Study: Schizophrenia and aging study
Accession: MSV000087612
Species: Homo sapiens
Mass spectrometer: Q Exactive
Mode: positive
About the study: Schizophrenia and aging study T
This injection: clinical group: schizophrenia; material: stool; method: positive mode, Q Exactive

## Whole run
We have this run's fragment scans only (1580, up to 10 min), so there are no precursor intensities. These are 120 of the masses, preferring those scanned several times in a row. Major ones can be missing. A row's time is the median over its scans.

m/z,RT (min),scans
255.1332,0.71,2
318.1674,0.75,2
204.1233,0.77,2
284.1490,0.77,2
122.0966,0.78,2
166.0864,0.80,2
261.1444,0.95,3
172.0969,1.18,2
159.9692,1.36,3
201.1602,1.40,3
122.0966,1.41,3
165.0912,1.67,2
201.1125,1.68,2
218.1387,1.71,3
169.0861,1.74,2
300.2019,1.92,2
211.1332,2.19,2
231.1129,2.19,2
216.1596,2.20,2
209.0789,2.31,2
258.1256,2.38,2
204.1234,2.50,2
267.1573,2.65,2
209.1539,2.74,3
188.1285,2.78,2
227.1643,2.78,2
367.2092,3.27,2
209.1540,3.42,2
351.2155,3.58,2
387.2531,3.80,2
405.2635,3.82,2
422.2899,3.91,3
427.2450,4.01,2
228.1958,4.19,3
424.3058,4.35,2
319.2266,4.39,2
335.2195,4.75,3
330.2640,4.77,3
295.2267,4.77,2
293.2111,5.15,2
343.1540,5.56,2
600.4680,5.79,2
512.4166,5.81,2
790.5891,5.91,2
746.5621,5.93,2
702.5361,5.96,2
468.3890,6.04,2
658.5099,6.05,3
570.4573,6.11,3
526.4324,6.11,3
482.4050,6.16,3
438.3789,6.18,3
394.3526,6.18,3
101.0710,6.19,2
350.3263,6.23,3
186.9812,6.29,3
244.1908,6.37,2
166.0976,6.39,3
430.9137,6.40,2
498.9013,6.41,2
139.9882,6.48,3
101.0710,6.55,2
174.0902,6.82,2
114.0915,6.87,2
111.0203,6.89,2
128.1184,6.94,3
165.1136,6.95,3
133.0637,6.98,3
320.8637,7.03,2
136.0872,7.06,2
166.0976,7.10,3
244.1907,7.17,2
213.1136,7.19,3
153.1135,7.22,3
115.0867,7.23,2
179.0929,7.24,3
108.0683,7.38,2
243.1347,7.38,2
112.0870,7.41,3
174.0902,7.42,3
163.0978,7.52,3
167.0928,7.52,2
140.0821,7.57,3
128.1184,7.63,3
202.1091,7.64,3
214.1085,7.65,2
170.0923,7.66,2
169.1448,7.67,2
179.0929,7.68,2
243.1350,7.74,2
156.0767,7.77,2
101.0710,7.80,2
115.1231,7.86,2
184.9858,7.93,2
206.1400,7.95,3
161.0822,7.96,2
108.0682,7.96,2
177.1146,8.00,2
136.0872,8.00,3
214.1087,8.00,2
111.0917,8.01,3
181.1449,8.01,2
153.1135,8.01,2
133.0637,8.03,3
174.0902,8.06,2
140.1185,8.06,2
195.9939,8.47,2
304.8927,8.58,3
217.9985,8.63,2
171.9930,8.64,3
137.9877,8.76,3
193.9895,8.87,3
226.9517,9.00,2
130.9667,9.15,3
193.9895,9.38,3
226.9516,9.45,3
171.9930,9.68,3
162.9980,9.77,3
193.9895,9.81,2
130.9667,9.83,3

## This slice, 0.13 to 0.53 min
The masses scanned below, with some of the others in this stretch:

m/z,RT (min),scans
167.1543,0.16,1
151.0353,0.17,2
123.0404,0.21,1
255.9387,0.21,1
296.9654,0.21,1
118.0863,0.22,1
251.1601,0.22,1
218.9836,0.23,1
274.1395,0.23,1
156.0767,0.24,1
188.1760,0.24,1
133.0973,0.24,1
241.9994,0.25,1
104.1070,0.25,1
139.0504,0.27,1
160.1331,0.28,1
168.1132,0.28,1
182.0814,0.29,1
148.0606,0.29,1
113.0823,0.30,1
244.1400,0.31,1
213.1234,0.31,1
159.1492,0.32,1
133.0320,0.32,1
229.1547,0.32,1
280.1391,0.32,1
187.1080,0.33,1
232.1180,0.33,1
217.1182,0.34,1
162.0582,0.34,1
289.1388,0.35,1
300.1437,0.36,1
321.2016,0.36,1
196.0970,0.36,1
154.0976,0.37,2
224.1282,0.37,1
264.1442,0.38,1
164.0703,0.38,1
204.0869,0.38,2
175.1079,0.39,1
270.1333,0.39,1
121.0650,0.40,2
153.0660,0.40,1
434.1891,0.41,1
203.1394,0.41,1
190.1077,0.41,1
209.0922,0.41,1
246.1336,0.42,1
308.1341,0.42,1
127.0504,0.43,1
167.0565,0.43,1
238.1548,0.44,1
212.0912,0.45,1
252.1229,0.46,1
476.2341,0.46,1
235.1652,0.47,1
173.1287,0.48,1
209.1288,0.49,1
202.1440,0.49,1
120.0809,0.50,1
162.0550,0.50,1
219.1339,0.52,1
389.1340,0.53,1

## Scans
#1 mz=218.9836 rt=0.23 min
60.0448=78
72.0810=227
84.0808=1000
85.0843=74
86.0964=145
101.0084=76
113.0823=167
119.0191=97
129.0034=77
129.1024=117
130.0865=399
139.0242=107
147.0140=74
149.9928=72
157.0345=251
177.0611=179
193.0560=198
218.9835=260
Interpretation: Best ion formula, uncertain: C7H4N2NaO3S+. The call may need more than this one scan. Some main peaks are unassigned, so the spectrum may be mixed.

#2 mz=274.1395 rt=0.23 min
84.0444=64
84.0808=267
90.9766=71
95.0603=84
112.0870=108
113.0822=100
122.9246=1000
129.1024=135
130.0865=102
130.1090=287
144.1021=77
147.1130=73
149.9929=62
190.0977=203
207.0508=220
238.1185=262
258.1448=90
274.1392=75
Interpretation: Best ion formula, uncertain: C11H20N3O5+. This ion alone may not settle the call.

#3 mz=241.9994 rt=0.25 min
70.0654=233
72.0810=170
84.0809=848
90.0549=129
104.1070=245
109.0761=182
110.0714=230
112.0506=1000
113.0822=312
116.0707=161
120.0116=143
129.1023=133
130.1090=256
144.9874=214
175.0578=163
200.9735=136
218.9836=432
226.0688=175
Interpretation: Reads as inorganic or metal-containing ion. This scan alone may not settle the call. (p = 0.76)

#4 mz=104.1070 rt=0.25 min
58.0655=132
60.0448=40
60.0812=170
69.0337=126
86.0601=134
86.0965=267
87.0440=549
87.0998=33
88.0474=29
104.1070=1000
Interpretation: Ion formula C5H14NO+; adduct and structure open.

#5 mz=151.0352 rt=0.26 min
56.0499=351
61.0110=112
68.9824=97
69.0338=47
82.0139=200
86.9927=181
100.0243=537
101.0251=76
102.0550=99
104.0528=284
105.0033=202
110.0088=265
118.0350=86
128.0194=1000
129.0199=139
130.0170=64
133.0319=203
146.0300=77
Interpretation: Likely magnesium adduct ion: MgC5H7N2O2+. This scan alone may not settle the call. (p = 0.77)

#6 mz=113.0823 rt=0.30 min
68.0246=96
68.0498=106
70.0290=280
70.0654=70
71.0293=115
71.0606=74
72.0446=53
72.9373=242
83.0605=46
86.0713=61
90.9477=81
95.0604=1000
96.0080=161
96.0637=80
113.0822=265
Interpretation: Ion C4H9N4+, likely [M+H]+ of C4H8N4; structure open.

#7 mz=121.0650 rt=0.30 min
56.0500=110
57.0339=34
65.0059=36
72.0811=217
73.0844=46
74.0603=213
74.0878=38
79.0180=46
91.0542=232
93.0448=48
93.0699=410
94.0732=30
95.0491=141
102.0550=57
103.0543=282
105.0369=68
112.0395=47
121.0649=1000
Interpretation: Ion formula C8H9O+; adduct and structure open. This scan alone may not settle the call. (p = 0.98).
Peak formulas, by exact mass:
- 57.0339: C3H5O+ (loss of C5H4)
- 79.0180: C5H3O+ (loss of C3H6)
- 91.0542: C7H7+ (loss of CH2O)
- 93.0699: C7H9+ (loss of CO)
- 95.0491: C6H7O+ (loss of C2H2)
- 103.0543: C8H7+ (loss of H2O)
- 121.0649: C8H9O+ (precursor)

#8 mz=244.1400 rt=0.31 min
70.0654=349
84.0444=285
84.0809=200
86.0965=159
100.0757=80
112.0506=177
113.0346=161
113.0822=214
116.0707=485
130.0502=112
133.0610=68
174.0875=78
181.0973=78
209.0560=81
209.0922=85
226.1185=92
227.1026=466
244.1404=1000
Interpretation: Best ion formula, uncertain: C8H22NO7+. This ion alone may not settle the call.

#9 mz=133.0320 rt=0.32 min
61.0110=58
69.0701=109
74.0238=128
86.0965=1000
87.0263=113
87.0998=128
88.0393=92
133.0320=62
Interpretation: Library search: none. No formula scored well. Neutral losses: CH2O2 to 87.0263. Fragments with one fitting formula: 69.0701 C5H9+.

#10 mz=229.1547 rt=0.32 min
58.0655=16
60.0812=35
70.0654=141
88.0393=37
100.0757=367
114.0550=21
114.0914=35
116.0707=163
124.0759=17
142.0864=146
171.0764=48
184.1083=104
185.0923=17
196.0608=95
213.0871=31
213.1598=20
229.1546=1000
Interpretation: Ion C11H21N2O3+, likely [M+H]+ of C11H20N2O3; structure open. (p = 0.71).
Peak formulas, by exact mass:
- 58.0655: C3H8N+
- 60.0812: C3H10N+
- 70.0654: C4H8N+
- 88.0393: C3H6NO2+
- 100.0757: C5H10NO+
- 114.0550: C5H8NO2+
- 114.0914: C6H12NO+
- 116.0707: C5H10NO2+
- 124.0759: C7H10NO+
- 142.0864: C7H12NO2+ (loss of C4H9NO)
- 171.0764: C7H11N2O3+ (loss of C4H10)
- 185.0923: C8H13N2O3+ (loss of C3H8)
- 229.1546: C11H21N2O3+ (precursor)

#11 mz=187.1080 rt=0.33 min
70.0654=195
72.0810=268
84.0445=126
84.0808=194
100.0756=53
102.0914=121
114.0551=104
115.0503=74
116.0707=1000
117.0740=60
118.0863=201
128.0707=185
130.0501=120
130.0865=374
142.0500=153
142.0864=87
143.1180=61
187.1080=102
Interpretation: Ion C8H15N2O3+, likely [M+H]+ of C8H14N2O3; structure open. (p = 0.81).
Ranked candidates for C8H14N2O3 [M+H]+:
- Alanyl-proline, CC(N)C(=O)N1CCCC1C(=O)O (0.30)
- 1-[2-(methylamino)acetyl]pyrrolidine-2-carboxylic acid, CNCC(=O)N1CCCC1C(=O)O (0.03)
- not listed (0.67)
Peak formulas, by exact mass:
- 70.0654: C4H8N+
- 72.0810: C4H10N+
- 84.0445: C4H6NO+
- 84.0808: C5H10N+
- 100.0756: C5H10NO+ (loss of C3H5NO2)
- 102.0914: C5H12NO+ (loss of C3H3NO2)
- 114.0551: C5H8NO2+ (loss of C3H7NO)
- 115.0503: C4H7N2O2+ (loss of C4H8O)
- 116.0707: C5H10NO2+ (loss of C3H5NO)
- 118.0863: C5H12NO2+ (loss of C3H3NO)
- 128.0707: C6H10NO2+ (loss of C2H5NO)
- 130.0501: C5H8NO3+ (loss of C3H7N)
- 130.0865: C6H12NO2+ (loss of C2H3NO)
- 142.0500: C6H8NO3+ (loss of C2H7N)
- 142.0864: C7H12NO2+ (loss of CH3NO)
- 143.1180: C7H15N2O+ (loss of CO2)
- 187.1080: C8H15N2O3+ (precursor)

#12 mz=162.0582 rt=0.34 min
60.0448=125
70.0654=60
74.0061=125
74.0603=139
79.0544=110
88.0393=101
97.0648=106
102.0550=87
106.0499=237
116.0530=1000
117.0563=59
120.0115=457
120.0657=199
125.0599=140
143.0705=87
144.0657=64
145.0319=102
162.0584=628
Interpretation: Ion C6H12NO2S+, likely [M+H]+ of C6H11NO2S; structure open. This scan alone may not settle the call. (p = 0.78).
Ranked candidates for C6H11NO2S [M+H]+:
- S-allyl-L-cysteine, C=CCSCC(N)C(=O)O (0.29)
- 6-methylthiomorpholine-3-carboxylic acid, CC1CNC(C(=O)O)CS1 (0.03)
- not listed (0.68)
Peak formulas, by exact mass:
- 60.0448: C2H6NO+
- 70.0654: C4H8N+ (loss of C2H4O2S)
- 74.0061: C2H4NS+ (loss of C4H8O2)
- 74.0603: C3H8NO+ (loss of C3H4OS)
- 79.0544: C6H7+
- 88.0393: C3H6NO2+ (loss of C3H6S)
- 97.0648: C6H9O+ (loss of H3NOS)
- 102.0550: C4H8NO2+ (loss of C2H4S)
- 116.0530: C5H10NS+ (loss of CH2O2)
- 120.0115: C3H6NO2S+ (loss of C3H6)
- 145.0319: C6H9O2S+ (loss of NH3)
- 162.0584: C6H12NO2S+ (precursor)

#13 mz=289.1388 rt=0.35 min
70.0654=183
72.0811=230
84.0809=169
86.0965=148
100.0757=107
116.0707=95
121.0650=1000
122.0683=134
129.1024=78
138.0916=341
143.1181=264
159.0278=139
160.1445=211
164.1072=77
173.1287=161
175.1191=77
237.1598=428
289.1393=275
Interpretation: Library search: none. No formula scored well. Fragments with one fitting formula: 173.1287 C8H17N2O2+, 164.1072 C10H14NO+, 143.1181 C7H15N2O+, 138.0916 C8H12NO+, 129.1024 C6H13N2O+, 121.0650 C8H9O+, 116.0707 C5H10NO2+, 100.0757 C5H10NO+, 86.0965 C5H12N+, 84.0809 C5H10N+, 72.0811 C4H10N+, 70.0654 C4H8N+.

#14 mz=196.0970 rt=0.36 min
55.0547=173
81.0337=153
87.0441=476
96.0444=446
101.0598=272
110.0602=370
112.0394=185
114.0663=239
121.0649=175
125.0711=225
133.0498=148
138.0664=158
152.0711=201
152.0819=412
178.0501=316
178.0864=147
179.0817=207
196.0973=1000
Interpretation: Ion C10H14NO3+, likely [M+H]+ of C10H13NO3; structure open. (p = 0.79).
Peak formulas, by exact mass:
- 55.0547: C4H7+
- 81.0337: C5H5O+
- 87.0441: C4H7O2+
- 96.0444: C5H6NO+
- 101.0598: C5H9O2+ (loss of C5H5NO)
- 110.0602: C6H8NO+ (loss of C4H6O2)
- 112.0394: C5H6NO2+ (loss of C5H8O)
- 121.0649: C8H9O+ (loss of C2H5NO2)
- 152.0711: C8H10NO2+ (loss of C2H4O)
- 178.0864: C10H12NO2+ (loss of H2O)
- 196.0973: C10H14NO3+ (precursor)

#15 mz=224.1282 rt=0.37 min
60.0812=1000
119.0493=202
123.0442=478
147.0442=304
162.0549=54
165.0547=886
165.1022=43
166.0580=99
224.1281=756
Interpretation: [M]+ of C12H18NO3, probably tyrosine betaine, C[N+](C)(C)C(Cc1ccc(O)cc1)C(=O)O. (p = 0.74). Class: Carboxylic acids and derivatives.
Ranked candidates for C12H18NO3 [M]+:
- tyrosine betaine, C[N+](C)(C)C(Cc1ccc(O)cc1)C(=O)O (0.74)
- not listed (0.26)
Peak formulas, by exact mass:
- 60.0812: C3H10N+ protonated trimethylamine
- 119.0493: C8H7O+
- 123.0442: C7H7O2+
- 147.0442: C9H7O2+
- 162.0549: C9H8NO2+
- 165.0547: C9H9O3+ (piece *C(Cc1ccc(O)cc1)C(=O)O)
- 224.1281: C12H18NO3+ (precursor)

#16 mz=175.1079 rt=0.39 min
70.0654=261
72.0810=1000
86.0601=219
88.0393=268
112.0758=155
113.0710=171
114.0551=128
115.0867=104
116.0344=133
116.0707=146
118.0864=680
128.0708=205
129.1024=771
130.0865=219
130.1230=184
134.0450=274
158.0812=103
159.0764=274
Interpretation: Likely Gly-Val, CC(C)C(NC(=O)CN)C(=O)O or a close isomer (C7H14N2O3, [M+H]+). (p = 0.83). Class: Carboxylic acids and derivatives.
Peak formulas, by exact mass:
- 70.0654: C4H8N+
- 72.0810: C4H10N+
- 86.0601: C4H8NO+ (loss of C3H7NO2)
- 88.0393: C3H6NO2+ (loss of C4H9NO)
- 112.0758: C6H10NO+ (loss of CH5NO2)
- 113.0710: C5H9N2O+ (loss of C2H6O2)
- 114.0551: C5H8NO2+ (loss of C2H7NO)
- 115.0867: C5H11N2O+ (loss of C2H4O2)
- 116.0344: C4H6NO3+ (loss of C3H9N)
- 116.0707: C5H10NO2+ (loss of C2H5NO)
- 118.0864: C5H12NO2+ (loss of C2H3NO)
- 128.0708: C6H10NO2+ (loss of CH5NO)
- 129.1024: C6H13N2O+ (loss of CH2O2)
- 130.0865: C6H12NO2+ (loss of CH3NO)
- 158.0812: C7H12NO3+ (loss of NH3)
- 159.0764: C6H11N2O3+ (loss of CH4)

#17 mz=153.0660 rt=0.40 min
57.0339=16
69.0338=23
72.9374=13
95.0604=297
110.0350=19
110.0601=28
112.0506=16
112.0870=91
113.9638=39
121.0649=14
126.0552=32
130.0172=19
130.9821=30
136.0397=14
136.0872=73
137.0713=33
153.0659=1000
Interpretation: Ion C7H9N2O2+, likely [M+H]+ of C7H8N2O2; structure open. (p = 0.74).
Ranked candidates for C7H8N2O2 [M+H]+:
- N1-Methyl-2-pyridone-5-carboxamide, Cn1cc(C(N)=O)ccc1=O (0.27)
- not listed (0.73)
Peak formulas, by exact mass:
- 57.0339: C3H5O+ (loss of C4H4N2O)
- 69.0338: C4H5O+ (loss of C3H4N2O)
- 95.0604: C5H7N2+ (loss of C2H2O2)
- 110.0601: C6H8NO+ (loss of HNCO)
- 126.0552: C6H8NO2+ (loss of HCN)
- 136.0397: C7H6NO2+ (loss of NH3)
- 153.0659: C7H9N2O2+ (precursor)

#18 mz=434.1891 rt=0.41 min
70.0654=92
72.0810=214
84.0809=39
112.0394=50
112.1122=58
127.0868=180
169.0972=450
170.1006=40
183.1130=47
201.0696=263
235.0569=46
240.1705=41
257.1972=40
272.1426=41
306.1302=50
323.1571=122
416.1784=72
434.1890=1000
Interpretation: Ion C17H32N5O4S2+, likely [M+H]+ of C17H31N5O4S2; structure open. (p = 0.87). Class: Carboxylic acids and derivatives.
Peak formulas, by exact mass:
- 70.0654: C4H8N+
- 72.0810: C4H10N+
- 84.0809: C5H10N+
- 112.0394: C5H6NO2+
- 112.1122: C7H14N+
- 127.0868: C6H11N2O+
- 169.0972: C8H13N2O2+
- 183.1130: C9H15N2O2+
- 240.1705: C12H22N3O2+
- 257.1972: C12H25N4O2+
- 272.1426: C12H22N3O2S+
- 306.1302: C12H24N3O2S2+
- 323.1571: C12H27N4O2S2+
- 416.1784: C17H30N5O3S2+ (loss of H2O)
- 434.1890: C17H32N5O4S2+ (precursor)

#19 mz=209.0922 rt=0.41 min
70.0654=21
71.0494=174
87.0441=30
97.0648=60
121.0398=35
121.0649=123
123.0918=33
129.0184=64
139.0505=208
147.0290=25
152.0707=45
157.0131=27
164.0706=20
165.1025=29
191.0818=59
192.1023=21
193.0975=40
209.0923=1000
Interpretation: Ion C10H13N2O3+, likely [M+H]+ of C10H12N2O3; structure open. (p = 0.88).
Ranked candidates for C10H12N2O3 [M+H]+:
- 2-(butanoylamino)pyridine-3-carboxylic acid, CCCC(=O)Nc1ncccc1C(=O)O (0.35)
- O=C(C=Cc1c[nH]cn1)OCC=CCO (in silico) (0.03)
- not listed (0.62)
Peak formulas, by exact mass:
- 70.0654: C4H8N+
- 71.0494: C4H7O+
- 87.0441: C4H7O2+
- 97.0648: C6H9O+
- 121.0398: C6H5N2O+ (loss of C4H8O2)
- 121.0649: C8H9O+ (loss of C2H4N2O2)
- 123.0918: C7H11N2+ (loss of C3H2O3)
- 139.0505: C6H7N2O2+ (loss of C4H6O)
- 152.0707: C8H10NO2+ (loss of C2H3NO)
- 164.0706: C9H10NO2+ (loss of CH3NO)
- 165.1025: C9H13N2O+ (loss of CO2)
- 191.0818: C10H11N2O2+ (loss of H2O)
- 209.0923: C10H13N2O3+ (precursor)

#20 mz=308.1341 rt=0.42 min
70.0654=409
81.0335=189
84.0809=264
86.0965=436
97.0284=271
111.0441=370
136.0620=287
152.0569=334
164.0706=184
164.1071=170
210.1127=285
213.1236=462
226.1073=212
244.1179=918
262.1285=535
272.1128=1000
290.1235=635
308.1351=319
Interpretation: Ion C12H22NO8+, likely [M+H]+ of C12H21NO8; structure open. (p = 0.92). Class: Carboxylic acids and derivatives.
Ranked candidates for C12H21NO8 [M+H]+:
- CC(C)CC(NC(=O)C1OC(O)C(O)C(O)C1O)C(=O)O (in silico) (0.14)
- CCC(C)C(NC(=O)C1OC(O)C(O)C(O)C1O)C(=O)O (in silico) (0.03)
- not listed (0.83)
Peak formulas, by exact mass:
- 70.0654: C4H8N+
- 81.0335: C5H5O+
- 84.0809: C5H10N+
- 86.0965: C5H12N+
- 97.0284: C5H5O2+
- 111.0441: C6H7O2+
- 164.0706: C9H10NO2+
- 164.1071: C10H14NO+
- 210.1127: C11H16NO3+
- 226.1073: C11H16NO4+
- 244.1179: C11H18NO5+ (loss of CH2O2 + H2O)
- 262.1285: C11H20NO6+ (loss of CH2O2)
- 272.1128: C12H18NO6+ (loss of 2 H2O)
- 290.1235: C12H20NO7+ (loss of H2O)
- 308.1351: C12H22NO8+ (precursor)

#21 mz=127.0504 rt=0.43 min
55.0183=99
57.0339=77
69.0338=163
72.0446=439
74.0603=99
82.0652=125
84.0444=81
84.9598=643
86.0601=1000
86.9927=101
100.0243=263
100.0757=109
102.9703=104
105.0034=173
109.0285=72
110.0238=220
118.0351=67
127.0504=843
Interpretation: Ion formula C5H7N2O2+; adduct and structure open. Some main peaks are unassigned, so the spectrum may be mixed.

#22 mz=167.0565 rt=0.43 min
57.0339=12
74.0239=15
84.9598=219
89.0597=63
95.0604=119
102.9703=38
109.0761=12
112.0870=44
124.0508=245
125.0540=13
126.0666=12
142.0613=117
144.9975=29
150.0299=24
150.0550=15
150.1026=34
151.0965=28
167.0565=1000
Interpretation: Ion C6H7N4O2+, likely [M+H]+ of C6H6N4O2; structure open.

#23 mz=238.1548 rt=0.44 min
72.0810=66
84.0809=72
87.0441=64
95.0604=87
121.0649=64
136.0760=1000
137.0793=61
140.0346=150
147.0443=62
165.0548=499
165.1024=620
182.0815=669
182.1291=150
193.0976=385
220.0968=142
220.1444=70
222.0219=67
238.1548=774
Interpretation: Best ion formula, uncertain: C12H20N3O2+. This ion alone may not settle the call. (p = 0.55).
Peak formulas, by exact mass:
- 72.0810: C4H10N+
- 84.0809: C5H10N+
- 87.0441: C4H7O2+
- 95.0604: C5H7N2+
- 121.0649: C8H9O+
- 136.0760: C8H10NO+
- 165.1024: C9H13N2O+ (loss of C3H7NO)
- 182.1291: C9H16N3O+ (loss of C3H4O)
- 193.0976: C10H13N2O2+ (loss of C2H7N)
- 220.1444: C12H18N3O+ (loss of H2O)
- 238.1548: C12H20N3O2+ (precursor)

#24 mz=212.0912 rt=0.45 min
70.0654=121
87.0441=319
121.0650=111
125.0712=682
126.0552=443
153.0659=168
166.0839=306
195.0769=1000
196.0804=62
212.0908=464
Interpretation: Ion formula C10H14NO4+; adduct and structure open. This scan alone may not settle the call. Some main peaks are unassigned, so the spectrum may be mixed.

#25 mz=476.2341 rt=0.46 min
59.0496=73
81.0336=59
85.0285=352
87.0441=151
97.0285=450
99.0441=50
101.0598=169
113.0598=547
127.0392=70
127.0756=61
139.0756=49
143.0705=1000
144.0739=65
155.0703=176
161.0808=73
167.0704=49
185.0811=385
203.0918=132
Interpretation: Ion C18H38NO13+, likely [M+NH4]+ of C18H34O13; structure open. (p = 0.88).
Peak formulas, by exact mass:
- 59.0496: C3H7O+
- 81.0336: C5H5O+
- 85.0285: C4H5O2+
- 87.0441: C4H7O2+
- 97.0285: C5H5O2+
- 99.0441: C5H7O2+
- 101.0598: C5H9O2+
- 113.0598: C6H9O2+
- 127.0392: C6H7O3+
- 127.0756: C7H11O2+
- 139.0756: C8H11O2+
- 143.0705: C7H11O3+
- 155.0703: C8H11O3+
- 161.0808: C7H13O4+
- 167.0704: C9H11O3+
- 185.0811: C9H13O4+
- 203.0918: C9H15O5+

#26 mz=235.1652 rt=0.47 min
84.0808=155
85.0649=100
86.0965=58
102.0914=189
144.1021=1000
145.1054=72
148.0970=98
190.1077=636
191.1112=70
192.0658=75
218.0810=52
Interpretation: Ion C10H23N2O4+, likely [M+NH4]+ of C10H19NO4; structure open. (p = 0.81). Class: Carboxylic acids and derivatives.
Peak formulas, by exact mass:
- 84.0808: C5H10N+
- 85.0649: C5H9O+
- 86.0965: C5H12N+
- 102.0914: C5H12NO+
- 144.1021: C7H14NO2+ (loss of C3H9NO2)
- 148.0970: C6H14NO3+ (loss of C4H9NO)
- 190.1077: C8H16NO4+ (loss of C2H7N)

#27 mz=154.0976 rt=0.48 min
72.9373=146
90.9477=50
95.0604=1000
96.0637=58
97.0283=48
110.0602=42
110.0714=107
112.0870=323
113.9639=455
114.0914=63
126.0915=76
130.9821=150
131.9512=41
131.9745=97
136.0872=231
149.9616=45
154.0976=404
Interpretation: [M+H]+ of C7H11N3O; a weak lead is N-Acetylhistamine, CC(=O)NCCc1c[nH]cn1 or something close to it. (p = 0.68).
Ranked candidates for C7H11N3O [M+H]+:
- N-Acetylhistamine, CC(=O)NCCc1c[nH]cn1 (0.47)
- not listed (0.53)
Peak formulas, by exact mass:
- 95.0604: C5H7N2+ (loss of C2H5NO)
- 110.0602: C6H8NO+ (loss of CH4N2)
- 110.0714: C5H8N3+ (loss of C2H4O)
- 112.0870: C5H10N3+ (loss of C2H2O)
- 136.0872: C7H10N3+ (loss of H2O)
- 154.0976: C7H12N3O+ (precursor)

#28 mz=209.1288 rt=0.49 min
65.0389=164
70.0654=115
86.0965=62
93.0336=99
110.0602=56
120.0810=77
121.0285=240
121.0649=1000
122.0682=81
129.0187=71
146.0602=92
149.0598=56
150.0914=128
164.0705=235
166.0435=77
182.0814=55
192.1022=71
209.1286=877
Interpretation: Best ion formula, uncertain: C11H17N2O2+. (p = 0.80).
Peak formulas, by exact mass:
- 65.0389: C5H5+
- 70.0654: C4H8N+
- 86.0965: C5H12N+
- 93.0336: C6H5O+
- 110.0602: C6H8NO+ (loss of C5H9NO)
- 120.0810: C8H10N+ (loss of C3H7NO2)
- 121.0285: C7H5O2+ (loss of C4H12N2)
- 121.0649: C8H9O+ (loss of C3H8N2O)
- 146.0602: C9H8NO+
- 149.0598: C9H9O2+ (loss of C2H8N2)
- 150.0914: C9H12NO+ (loss of C2H5NO)
- 164.0705: C9H10NO2+ (loss of C2H7N)
- 192.1022: C11H14NO2+ (loss of NH3)
- 209.1286: C11H17N2O2+ (precursor)

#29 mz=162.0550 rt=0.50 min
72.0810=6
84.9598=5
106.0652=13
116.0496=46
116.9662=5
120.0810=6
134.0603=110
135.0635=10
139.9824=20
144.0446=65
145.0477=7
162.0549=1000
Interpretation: Ion C9H8NO2+, likely [M+H]+ of C9H7NO2; structure open. (p = 0.91).
Peak formulas, by exact mass:
- 106.0652: C7H8N+ (loss of C2O2)
- 116.0496: C8H6N+ (loss of CH2O2)
- 134.0603: C8H8NO+ (loss of CO)
- 144.0446: C9H6NO+ (loss of H2O)
- 162.0549: C9H8NO2+ (precursor)

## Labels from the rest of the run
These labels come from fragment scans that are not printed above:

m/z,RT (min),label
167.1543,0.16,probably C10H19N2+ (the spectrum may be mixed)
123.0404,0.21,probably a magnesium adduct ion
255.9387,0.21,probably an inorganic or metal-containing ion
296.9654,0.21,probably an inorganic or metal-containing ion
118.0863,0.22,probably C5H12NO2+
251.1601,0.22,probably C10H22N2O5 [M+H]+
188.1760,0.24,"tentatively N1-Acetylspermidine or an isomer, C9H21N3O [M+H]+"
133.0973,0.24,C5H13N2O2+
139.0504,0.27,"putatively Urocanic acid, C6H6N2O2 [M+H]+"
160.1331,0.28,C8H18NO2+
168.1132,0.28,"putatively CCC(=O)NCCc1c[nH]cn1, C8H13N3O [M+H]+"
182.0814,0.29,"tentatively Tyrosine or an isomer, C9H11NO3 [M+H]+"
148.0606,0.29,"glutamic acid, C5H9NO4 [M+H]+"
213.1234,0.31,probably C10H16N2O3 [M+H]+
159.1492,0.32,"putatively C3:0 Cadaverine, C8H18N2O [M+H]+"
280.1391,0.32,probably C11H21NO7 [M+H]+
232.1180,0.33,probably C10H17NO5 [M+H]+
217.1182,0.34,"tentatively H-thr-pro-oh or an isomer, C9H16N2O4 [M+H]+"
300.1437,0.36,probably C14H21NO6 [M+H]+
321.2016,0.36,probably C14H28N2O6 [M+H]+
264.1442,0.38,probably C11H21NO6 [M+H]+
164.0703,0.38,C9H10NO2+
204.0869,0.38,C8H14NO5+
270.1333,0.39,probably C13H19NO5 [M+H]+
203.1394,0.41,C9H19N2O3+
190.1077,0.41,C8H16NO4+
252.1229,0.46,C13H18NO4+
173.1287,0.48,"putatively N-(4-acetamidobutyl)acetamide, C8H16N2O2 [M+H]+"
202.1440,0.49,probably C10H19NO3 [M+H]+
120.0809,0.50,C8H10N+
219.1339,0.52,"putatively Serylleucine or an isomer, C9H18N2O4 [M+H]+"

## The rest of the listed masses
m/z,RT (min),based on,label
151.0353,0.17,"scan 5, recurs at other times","probably a magnesium adduct ion (perhaps background, or a peak's tail)"
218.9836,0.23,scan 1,tentatively C7H4N2NaO3S+ (the spectrum may be mixed)
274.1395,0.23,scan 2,tentatively C11H20N3O5+
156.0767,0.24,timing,probably [M+NH4]+ of the molecule that gives 139.0504 (putatively Urocanic acid)
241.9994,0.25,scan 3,probably an inorganic or metal-containing ion
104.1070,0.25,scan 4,probably C5H14NO+
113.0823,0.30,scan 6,probably C4H8N4 [M+H]+
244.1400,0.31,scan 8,tentatively C8H22NO7+
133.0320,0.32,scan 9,unknown
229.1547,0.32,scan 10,probably C11H20N2O3 [M+H]+
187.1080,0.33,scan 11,probably C8H14N2O3 [M+H]+
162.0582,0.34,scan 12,probably C6H11NO2S [M+H]+
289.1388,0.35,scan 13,unknown
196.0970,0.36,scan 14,probably C10H13NO3 [M+H]+
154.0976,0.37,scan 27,"tentatively N-Acetylhistamine or an isomer, C7H11N3O [M+H]+"
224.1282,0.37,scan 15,"likely tyrosine betaine, C12H18NO3 [M]+"
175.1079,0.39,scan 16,"likely Gly-Val or an isomer, C7H14N2O3 [M+H]+"
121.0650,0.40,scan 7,probably C8H9O+
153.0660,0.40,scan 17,probably C7H8N2O2 [M+H]+
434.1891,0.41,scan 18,probably C17H31N5O4S2 [M+H]+
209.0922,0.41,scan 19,probably C10H12N2O3 [M+H]+
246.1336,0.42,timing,probably [M+H-H2O]+ of the molecule that gives 264.1442 (C11H21NO6)
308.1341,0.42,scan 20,probably C12H21NO8 [M+H]+
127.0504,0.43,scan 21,probably C5H7N2O2+ (the spectrum may be mixed)
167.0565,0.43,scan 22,probably C6H6N4O2 [M+H]+
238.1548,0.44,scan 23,tentatively C12H20N3O2+
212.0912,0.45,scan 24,probably C10H14NO4+ (the spectrum may be mixed)
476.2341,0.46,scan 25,probably C18H34O13 [M+NH4]+
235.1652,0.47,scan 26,probably C10H19NO4 [M+NH4]+
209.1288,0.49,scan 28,tentatively C11H17N2O2+
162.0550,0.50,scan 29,probably C9H7NO2 [M+H]+
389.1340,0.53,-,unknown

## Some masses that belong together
- At 0.27 min, 2 masses probably come from one molecule, putatively Urocanic acid (C6H6N2O2): 139.0504 [M+H]+ and 156.0767 [M+NH4]+.
- At 0.38 min, 2 masses probably come from one molecule, C11H21NO6: 264.1442 [M+H]+ and 246.1336 [M+H-H2O]+.